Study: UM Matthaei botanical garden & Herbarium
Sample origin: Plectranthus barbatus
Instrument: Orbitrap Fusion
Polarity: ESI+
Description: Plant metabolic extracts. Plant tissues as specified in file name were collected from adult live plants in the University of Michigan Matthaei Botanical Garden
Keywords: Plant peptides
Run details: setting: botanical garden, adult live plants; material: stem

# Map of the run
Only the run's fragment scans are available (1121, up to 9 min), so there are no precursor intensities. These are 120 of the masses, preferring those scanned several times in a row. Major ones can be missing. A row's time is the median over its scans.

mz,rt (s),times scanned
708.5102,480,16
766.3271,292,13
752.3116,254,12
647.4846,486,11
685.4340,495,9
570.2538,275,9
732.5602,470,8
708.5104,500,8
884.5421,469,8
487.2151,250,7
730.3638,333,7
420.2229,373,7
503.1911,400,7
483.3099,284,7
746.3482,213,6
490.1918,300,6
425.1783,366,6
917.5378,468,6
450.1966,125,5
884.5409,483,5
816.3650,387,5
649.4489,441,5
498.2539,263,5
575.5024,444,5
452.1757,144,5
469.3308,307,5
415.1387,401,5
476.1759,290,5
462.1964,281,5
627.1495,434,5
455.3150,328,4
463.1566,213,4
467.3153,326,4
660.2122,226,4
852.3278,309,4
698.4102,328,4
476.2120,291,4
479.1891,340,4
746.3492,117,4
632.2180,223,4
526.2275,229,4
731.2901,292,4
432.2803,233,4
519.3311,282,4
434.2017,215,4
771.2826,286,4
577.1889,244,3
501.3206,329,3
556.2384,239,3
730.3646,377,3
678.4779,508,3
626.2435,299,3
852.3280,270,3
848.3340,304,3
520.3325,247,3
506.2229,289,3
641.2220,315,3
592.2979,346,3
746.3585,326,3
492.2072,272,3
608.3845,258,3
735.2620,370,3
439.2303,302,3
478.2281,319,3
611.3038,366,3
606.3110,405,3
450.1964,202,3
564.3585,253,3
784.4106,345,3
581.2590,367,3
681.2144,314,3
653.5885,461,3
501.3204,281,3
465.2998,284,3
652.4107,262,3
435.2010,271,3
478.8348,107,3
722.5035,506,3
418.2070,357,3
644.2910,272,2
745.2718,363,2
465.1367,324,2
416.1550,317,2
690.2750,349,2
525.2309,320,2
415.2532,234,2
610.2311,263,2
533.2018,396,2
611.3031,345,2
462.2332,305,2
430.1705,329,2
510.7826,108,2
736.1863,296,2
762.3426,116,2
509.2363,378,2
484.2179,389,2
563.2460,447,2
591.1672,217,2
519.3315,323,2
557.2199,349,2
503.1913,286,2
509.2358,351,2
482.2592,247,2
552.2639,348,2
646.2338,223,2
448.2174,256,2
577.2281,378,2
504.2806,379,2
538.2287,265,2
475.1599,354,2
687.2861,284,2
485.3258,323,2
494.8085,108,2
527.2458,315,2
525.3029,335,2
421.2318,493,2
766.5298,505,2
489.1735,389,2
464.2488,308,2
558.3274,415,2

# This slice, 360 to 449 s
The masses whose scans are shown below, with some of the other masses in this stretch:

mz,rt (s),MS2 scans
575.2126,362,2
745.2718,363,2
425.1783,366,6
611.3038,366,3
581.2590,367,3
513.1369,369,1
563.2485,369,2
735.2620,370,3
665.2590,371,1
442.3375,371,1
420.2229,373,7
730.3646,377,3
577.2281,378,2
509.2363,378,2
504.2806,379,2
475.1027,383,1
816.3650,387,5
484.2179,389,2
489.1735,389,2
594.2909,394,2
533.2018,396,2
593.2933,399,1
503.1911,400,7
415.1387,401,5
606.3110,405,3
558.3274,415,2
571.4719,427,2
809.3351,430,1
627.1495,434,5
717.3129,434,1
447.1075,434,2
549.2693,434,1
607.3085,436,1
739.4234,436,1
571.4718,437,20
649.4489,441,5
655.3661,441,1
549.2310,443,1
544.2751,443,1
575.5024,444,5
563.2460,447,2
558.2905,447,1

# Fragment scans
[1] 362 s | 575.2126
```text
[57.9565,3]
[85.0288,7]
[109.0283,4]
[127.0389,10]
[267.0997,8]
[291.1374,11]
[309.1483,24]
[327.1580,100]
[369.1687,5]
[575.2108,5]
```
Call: Fragments: 327.1580 C20H23O4+, 309.1483 C20H21O3+. Best ion formula, uncertain: C29H35O12+. Confidence 0.54.

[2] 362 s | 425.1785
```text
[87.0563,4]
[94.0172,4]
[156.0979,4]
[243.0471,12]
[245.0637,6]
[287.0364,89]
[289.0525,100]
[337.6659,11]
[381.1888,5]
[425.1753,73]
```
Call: Tentative formulas, best first: C19H30NaO9+ 0.10.

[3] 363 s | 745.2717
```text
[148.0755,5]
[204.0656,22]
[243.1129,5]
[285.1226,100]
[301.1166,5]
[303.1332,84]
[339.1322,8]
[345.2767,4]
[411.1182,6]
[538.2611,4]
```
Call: Ion C38H41N4O12+, likely [M+H]+ of C38H40N4O12; structure open. A better scan would help confirm this. Confidence 0.76.
Chance of each structure for C38H40N4O12 [M+H]+: 14% COC(=O)C1C(=O)c2c([nH]c(Cc3[nH]c(C=O)c(C)c3CCOC(=O)CC(=O)O)c2C)C1c1[nH]c(C=C2NC(=O)C(C3CO3)=C2C)c(C)c1CCC(=O)O (in silico) | 86% none of these

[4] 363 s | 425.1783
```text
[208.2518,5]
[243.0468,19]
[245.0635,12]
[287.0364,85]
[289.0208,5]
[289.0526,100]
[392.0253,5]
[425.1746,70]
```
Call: Tentative formulas, best first: C25H29O4S+ 0.26.

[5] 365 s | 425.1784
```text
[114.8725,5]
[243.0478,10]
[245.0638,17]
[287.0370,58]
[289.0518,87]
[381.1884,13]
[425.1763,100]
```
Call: Mass differences fit CO2 to 381.1884. Assigned ions: 381.1884 C18H30NaO7+, 287.0370 C9H12NaO9+, 245.0638 C8H14NaO7+, 243.0478 C8H12NaO7+. Ion C19H30NaO9+, likely [M+Na]+ of C19H30O9; structure open. Confidence 0.98.
Chance of each structure for C19H30O9 [M+Na]+: 49% C=CC(C)(CCC=C(C)C)OC1OC(COC(=O)CC(=O)O)C(O)C(O)C1O | 18% CC(C)=CCCC(C)=CCOC1OC(COC(=O)CC(=O)O)C(O)C(O)C1O | 33% none of these

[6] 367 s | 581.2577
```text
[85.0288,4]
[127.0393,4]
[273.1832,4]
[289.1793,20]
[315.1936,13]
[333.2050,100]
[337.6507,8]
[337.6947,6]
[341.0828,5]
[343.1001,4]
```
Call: Best ion formula, uncertain: C29H41O12+. A better scan would help confirm this. Confidence 0.78.

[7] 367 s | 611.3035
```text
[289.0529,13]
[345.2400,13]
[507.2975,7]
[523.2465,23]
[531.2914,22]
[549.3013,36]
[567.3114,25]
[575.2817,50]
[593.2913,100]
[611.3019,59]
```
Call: Mass differences fit 2 H2O to 575.2817. Fragment formulas: 531.2914 C28H44NaO8+, 345.2400 C20H34NaO3+, 289.0529 C9H14NaO9+. Ion C29H48NaO12+, likely [M+Na]+ of C29H48O12; structure open.

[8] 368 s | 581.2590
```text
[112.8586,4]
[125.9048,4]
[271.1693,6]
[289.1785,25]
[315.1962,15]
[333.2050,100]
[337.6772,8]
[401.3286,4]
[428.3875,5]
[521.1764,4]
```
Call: Peaks explained: 333.2050 C20H29O4+, 315.1962 C20H27O3+, 271.1693 C18H23O2+. Best ion formula, uncertain: C29H41O12+. Confidence 0.80.

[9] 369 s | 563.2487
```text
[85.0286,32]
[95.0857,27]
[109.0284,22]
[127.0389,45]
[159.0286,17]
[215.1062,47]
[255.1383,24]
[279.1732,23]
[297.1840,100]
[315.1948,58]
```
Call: Peaks explained: 315.1948 C20H27O3+, 297.1840 C20H25O2+, 215.1062 C14H15O2+, 127.0389 C6H7O3+. Ion C29H39O11+, likely [M+H]+ of C29H38O11; structure open. Confidence 0.79.

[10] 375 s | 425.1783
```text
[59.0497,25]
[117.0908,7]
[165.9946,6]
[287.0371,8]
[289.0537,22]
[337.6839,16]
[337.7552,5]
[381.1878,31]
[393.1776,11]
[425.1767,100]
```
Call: Mass differences fit CO2 to 381.1878. Ion C19H30NaO9+, likely [M+Na]+ of C19H30O9; structure open. A better scan would help confirm this. Confidence 0.92.
Chance of each structure for C19H30O9 [M+Na]+: 36% C=CC(C)(CCC=C(C)C)OC1OC(COC(=O)CC(=O)O)C(O)C(O)C1O | 17% CC(C)=CCCC(C)=CCOC1OC(COC(=O)CC(=O)O)C(O)C(O)C1O | 47% none of these

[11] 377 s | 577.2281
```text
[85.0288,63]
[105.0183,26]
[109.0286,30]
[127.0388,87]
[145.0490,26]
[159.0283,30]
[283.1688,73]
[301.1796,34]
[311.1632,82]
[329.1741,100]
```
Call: Peaks explained: 329.1741 C20H25O4+, 127.0388 C6H7O3+. Best ion formula, uncertain: C29H37O12+. Confidence 0.63.

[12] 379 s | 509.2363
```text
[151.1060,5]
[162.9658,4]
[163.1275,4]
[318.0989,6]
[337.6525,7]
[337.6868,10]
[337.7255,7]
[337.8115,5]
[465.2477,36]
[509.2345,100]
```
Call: Mass differences fit CO2 to 465.2477. Best ion formula, uncertain: C24H38NaO10+. A better scan would help confirm this.

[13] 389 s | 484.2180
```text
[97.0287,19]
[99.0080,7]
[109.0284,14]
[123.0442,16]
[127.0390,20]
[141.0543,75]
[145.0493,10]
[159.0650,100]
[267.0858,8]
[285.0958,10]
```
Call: Peaks explained: 159.0650 C7H11O4+, 141.0543 C7H9O3+, 127.0390 C6H7O3+. Best ion formula, uncertain: C23H34NO10+. Confidence 0.69.

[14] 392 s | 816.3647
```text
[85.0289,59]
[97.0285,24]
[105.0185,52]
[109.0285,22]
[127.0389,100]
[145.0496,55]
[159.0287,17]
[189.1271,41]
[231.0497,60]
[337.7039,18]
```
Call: Ion C38H58NO18+, likely [M+NH4]+ of C38H54O18; structure open. Confidence 0.89.

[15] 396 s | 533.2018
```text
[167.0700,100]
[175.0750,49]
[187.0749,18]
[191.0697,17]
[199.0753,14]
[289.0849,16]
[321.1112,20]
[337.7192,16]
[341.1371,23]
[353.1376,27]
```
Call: Peaks explained: 353.1376 C21H21O5+, 321.1112 C20H17O4+, 175.0750 C11H11O2+, 167.0700 C9H11O3+. [M+H-H2O]+ of C27H34O12; a weak lead is COc1cc(C2Oc3c(OC)cc(C=CCO)cc3C2COC2OC(CO)C(O)C(O)C2O)cc(OC)c1O or something close to it. Confidence 0.51. Likely class: 2-arylbenzofuran flavonoids.

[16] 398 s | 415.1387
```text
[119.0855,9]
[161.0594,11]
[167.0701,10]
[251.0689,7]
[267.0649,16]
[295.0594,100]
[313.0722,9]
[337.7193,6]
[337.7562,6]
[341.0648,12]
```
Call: Fragments: 341.0648 C18H13O7+, 295.0594 C17H11O5+, 267.0649 C16H11O4+, 167.0701 C9H11O3+, 161.0594 C10H9O2+, 119.0855 C9H11+. Ion C22H23O8+, likely [M+H]+ of C22H22O8; structure open. Confidence 0.84.

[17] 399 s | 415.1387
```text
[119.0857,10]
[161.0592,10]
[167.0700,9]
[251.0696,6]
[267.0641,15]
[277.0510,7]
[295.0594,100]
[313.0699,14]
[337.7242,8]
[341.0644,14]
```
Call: Ion C22H23O8+, likely [M+H]+ of C22H22O8; structure open. Confidence 0.85.

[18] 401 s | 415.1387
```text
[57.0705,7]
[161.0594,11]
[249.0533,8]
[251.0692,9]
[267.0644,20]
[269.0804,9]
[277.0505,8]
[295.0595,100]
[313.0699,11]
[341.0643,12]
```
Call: Fragment formulas: 313.0699 C17H13O6+, 295.0595 C17H11O5+, 267.0644 C16H11O4+, 161.0594 C10H9O2+. Ion C22H23O8+, likely [M+H]+ of C22H22O8; structure open. Confidence 0.86.

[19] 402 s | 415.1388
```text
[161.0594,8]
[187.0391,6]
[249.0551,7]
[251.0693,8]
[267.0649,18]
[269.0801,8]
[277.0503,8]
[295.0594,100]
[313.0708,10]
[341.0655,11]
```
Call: Assigned product ions: 341.0655 C18H13O7+, 313.0708 C17H13O6+, 295.0594 C17H11O5+, 267.0649 C16H11O4+. Ion C22H23O8+, likely [M+H]+ of C22H22O8; structure open. Confidence 0.86.

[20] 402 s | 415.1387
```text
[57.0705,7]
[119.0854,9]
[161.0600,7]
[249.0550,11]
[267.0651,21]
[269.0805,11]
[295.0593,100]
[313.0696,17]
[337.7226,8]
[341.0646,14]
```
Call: Mass differences fit C6H10O4 to 269.0805. Fragment formulas: 313.0696 C17H13O6+, 295.0593 C17H11O5+, 267.0651 C16H11O4+. Ion C22H23O8+, likely [M+H]+ of C22H22O8; structure open. Confidence 0.85.

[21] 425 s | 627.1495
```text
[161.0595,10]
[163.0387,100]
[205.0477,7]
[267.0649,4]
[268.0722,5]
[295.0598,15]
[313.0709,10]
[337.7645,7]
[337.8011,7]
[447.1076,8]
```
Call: Assigned product ions: 447.1076 C25H19O8+, 313.0709 C17H13O6+, 295.0598 C17H11O5+, 267.0649 C16H11O4+, 163.0387 C9H7O3+, 161.0595 C10H9O2+. Best ion formula, uncertain: C34H27O12+. Confidence 0.68.

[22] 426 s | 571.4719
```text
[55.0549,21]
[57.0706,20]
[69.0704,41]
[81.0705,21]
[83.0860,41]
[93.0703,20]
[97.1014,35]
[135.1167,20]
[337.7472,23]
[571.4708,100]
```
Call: Fragment formulas: 83.0860 C6H11+, 69.0704 C5H9+. Best ion formula, uncertain: C37H63O4+.

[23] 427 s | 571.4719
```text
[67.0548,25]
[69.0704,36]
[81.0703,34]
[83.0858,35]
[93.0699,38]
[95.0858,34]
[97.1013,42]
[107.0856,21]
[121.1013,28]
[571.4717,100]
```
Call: Peaks explained: 97.1013 C7H13+, 93.0699 C7H9+. Best ion formula, uncertain: C37H63O4+.

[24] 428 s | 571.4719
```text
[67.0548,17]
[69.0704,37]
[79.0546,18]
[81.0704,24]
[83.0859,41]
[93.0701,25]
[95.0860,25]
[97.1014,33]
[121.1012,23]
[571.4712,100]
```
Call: Assigned ions: 83.0859 C6H11+, 69.0704 C5H9+. Best ion formula, uncertain: C37H63O4+.

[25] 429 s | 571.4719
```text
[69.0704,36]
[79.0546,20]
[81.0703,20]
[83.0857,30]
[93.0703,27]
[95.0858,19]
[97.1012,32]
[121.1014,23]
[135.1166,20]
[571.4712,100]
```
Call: Best ion formula, uncertain: C37H63O4+.

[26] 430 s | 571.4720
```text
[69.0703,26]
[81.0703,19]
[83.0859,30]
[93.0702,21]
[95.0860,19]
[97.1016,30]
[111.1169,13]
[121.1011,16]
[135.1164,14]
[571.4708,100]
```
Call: Fragment formulas: 97.1016 C7H13+, 83.0859 C6H11+, 69.0703 C5H9+. Best ion formula, uncertain: C37H63O4+.

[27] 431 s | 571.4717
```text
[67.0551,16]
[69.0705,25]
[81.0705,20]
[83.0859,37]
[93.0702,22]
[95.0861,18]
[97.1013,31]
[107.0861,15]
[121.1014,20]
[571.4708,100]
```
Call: Assigned product ions: 97.1013 C7H13+, 83.0859 C6H11+. Best ion formula, uncertain: C37H63O4+.

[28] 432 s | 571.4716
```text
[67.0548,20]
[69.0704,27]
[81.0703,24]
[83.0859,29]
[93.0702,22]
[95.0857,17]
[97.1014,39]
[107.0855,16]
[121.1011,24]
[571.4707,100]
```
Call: Assigned ions: 121.1011 C9H13+, 97.1014 C7H13+, 93.0702 C7H9+, 83.0859 C6H11+, 81.0703 C6H9+, 69.0704 C5H9+. Best ion formula, uncertain: C37H63O4+.

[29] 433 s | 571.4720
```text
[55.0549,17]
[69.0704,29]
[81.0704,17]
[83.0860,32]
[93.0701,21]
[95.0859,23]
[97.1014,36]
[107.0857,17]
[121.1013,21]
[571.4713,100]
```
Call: Fragments: 97.1014 C7H13+, 95.0859 C7H11+, 83.0860 C6H11+, 69.0704 C5H9+. Best ion formula, uncertain: C37H63O4+.

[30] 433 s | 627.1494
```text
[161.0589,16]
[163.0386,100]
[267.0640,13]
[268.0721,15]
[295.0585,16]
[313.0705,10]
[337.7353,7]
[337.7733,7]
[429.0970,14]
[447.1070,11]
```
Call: Peaks explained: 429.0970 C25H17O7+, 163.0386 C9H7O3+, 161.0589 C10H9O2+. Best ion formula, uncertain: C34H27O12+. Confidence 0.68.

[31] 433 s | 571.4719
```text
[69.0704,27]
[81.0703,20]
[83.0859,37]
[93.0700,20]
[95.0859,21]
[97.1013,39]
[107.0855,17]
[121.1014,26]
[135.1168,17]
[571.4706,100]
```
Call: Fragment formulas: 121.1014 C9H13+, 97.1013 C7H13+, 83.0859 C6H11+, 69.0704 C5H9+. Best ion formula, uncertain: C37H63O4+.

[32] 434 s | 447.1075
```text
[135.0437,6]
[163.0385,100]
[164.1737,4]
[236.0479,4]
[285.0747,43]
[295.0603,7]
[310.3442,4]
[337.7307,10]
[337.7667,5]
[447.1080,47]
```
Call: Fragment formulas: 285.0747 C16H13O5+, 163.0385 C9H7O3+. Ion C25H19O8+, likely [M+H]+ of C25H18O8; structure open. Confidence 0.82.

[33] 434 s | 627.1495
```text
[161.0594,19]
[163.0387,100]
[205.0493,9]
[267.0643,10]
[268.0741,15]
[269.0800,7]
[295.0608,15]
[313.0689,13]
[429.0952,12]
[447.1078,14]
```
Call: Peaks explained: 295.0608 C17H11O5+, 163.0387 C9H7O3+, 161.0594 C10H9O2+. Best ion formula, uncertain: C34H27O12+. Confidence 0.68.

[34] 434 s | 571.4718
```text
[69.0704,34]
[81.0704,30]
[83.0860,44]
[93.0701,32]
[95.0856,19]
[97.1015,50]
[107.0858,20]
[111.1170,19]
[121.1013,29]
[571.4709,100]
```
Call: Fragment formulas: 97.1015 C7H13+, 83.0860 C6H11+. Best ion formula, uncertain: C37H63O4+.

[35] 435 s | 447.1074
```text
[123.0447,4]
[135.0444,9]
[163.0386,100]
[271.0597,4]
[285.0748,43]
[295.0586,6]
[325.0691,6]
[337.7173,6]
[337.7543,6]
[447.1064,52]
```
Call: Assigned product ions: 285.0748 C16H13O5+, 163.0386 C9H7O3+, 135.0444 C8H7O2+. Ion C25H19O8+, likely [M+H]+ of C25H18O8; structure open. Confidence 0.81.

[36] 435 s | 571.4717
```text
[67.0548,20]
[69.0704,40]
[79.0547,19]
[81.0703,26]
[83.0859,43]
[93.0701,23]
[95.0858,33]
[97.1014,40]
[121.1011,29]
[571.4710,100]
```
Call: Assigned ions: 121.1011 C9H13+, 97.1014 C7H13+, 95.0858 C7H11+, 83.0859 C6H11+, 81.0703 C6H9+, 69.0704 C5H9+. Best ion formula, uncertain: C37H63O4+.

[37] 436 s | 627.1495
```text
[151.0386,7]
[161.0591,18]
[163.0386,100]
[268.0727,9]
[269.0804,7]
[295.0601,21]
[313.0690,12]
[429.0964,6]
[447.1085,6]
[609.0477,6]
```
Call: Fragments: 447.1085 C25H19O8+, 295.0601 C17H11O5+, 269.0804 C16H13O4+, 163.0386 C9H7O3+, 161.0591 C10H9O2+, 151.0386 C8H7O3+. Best ion formula, uncertain: C34H27O12+. Confidence 0.68.

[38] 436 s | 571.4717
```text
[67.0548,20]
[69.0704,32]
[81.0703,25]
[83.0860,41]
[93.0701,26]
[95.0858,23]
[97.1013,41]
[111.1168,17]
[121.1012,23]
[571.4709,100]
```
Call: Peaks explained: 97.1013 C7H13+, 83.0860 C6H11+, 69.0704 C5H9+. Best ion formula, uncertain: C37H63O4+.

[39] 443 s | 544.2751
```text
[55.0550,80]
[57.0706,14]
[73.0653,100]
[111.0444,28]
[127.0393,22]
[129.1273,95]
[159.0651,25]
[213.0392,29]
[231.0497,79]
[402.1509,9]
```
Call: Fragments: 129.1273 C8H17O+, 73.0653 C4H9O+, 55.0550 C4H7+. Best ion formula, uncertain: C26H42NO11+. Confidence 0.78.

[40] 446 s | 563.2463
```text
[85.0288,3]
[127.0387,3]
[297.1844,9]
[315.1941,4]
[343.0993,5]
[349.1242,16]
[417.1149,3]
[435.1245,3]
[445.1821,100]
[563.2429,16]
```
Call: Peaks explained: 445.1821 C22H30NaO8+, 343.0993 C13H20NaO9+, 297.1844 C20H25O2+. Best ion formula, uncertain: C27H40NaO11+. Confidence 0.53.

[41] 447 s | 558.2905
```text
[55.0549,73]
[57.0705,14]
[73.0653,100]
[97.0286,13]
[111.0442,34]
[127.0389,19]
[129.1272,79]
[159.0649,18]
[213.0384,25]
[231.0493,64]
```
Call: Best ion formula, uncertain: C27H44NO11+. Confidence 0.77.

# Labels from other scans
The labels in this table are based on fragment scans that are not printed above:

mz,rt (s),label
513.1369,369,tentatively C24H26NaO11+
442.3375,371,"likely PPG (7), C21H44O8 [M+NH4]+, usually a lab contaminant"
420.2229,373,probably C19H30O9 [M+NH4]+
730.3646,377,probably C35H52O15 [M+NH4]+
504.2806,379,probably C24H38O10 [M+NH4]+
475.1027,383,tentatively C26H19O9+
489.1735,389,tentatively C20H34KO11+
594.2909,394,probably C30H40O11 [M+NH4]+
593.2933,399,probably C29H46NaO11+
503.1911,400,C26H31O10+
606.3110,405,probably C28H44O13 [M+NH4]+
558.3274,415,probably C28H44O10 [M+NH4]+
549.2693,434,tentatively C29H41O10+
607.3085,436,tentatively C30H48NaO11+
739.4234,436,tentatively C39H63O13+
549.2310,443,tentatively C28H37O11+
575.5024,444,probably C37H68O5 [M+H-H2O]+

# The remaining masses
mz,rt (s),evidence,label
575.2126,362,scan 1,tentatively C29H35O12+
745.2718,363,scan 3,probably C38H40N4O12 [M+H]+
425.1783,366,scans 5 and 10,probably C19H30O9 [M+Na]+
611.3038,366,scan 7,probably C29H48O12 [M+Na]+
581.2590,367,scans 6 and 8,tentatively C29H41O12+
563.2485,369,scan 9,probably C29H38O11 [M+H]+
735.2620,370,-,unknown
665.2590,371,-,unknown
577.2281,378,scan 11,tentatively C29H37O12+
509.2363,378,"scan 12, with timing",probably [M+Na]+ of the molecule that gives 504.2806 (C24H38O10)
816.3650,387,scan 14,probably C38H54O18 [M+NH4]+
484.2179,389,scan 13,tentatively C23H34NO10+
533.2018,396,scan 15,"tentatively COc1cc(C2Oc3c(OC)cc(C=CCO)cc3C2COC2OC(CO)C(O)C(O)C2O)cc(OC)c1O or an isomer, C27H34O12 [M+H-H2O]+"
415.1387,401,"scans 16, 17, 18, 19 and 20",probably C22H22O8 [M+H]+
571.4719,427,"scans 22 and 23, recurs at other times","tentatively C37H63O4+ (perhaps background, or a peak's tail)"
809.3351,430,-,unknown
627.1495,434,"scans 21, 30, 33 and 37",tentatively C34H27O12+
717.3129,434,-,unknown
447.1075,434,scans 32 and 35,probably C25H18O8 [M+H]+
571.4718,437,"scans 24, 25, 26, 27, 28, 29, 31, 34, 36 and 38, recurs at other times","tentatively C37H63O4+ (perhaps background, or a peak's tail)"
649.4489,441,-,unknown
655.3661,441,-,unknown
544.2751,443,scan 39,tentatively C26H42NO11+
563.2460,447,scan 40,tentatively C27H40NaO11+
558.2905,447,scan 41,tentatively C27H44NO11+

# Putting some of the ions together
- At 379 s, 2 masses probably come from one molecule, C24H38O10: 504.2806 [M+NH4]+ and 509.2363 [M+Na]+.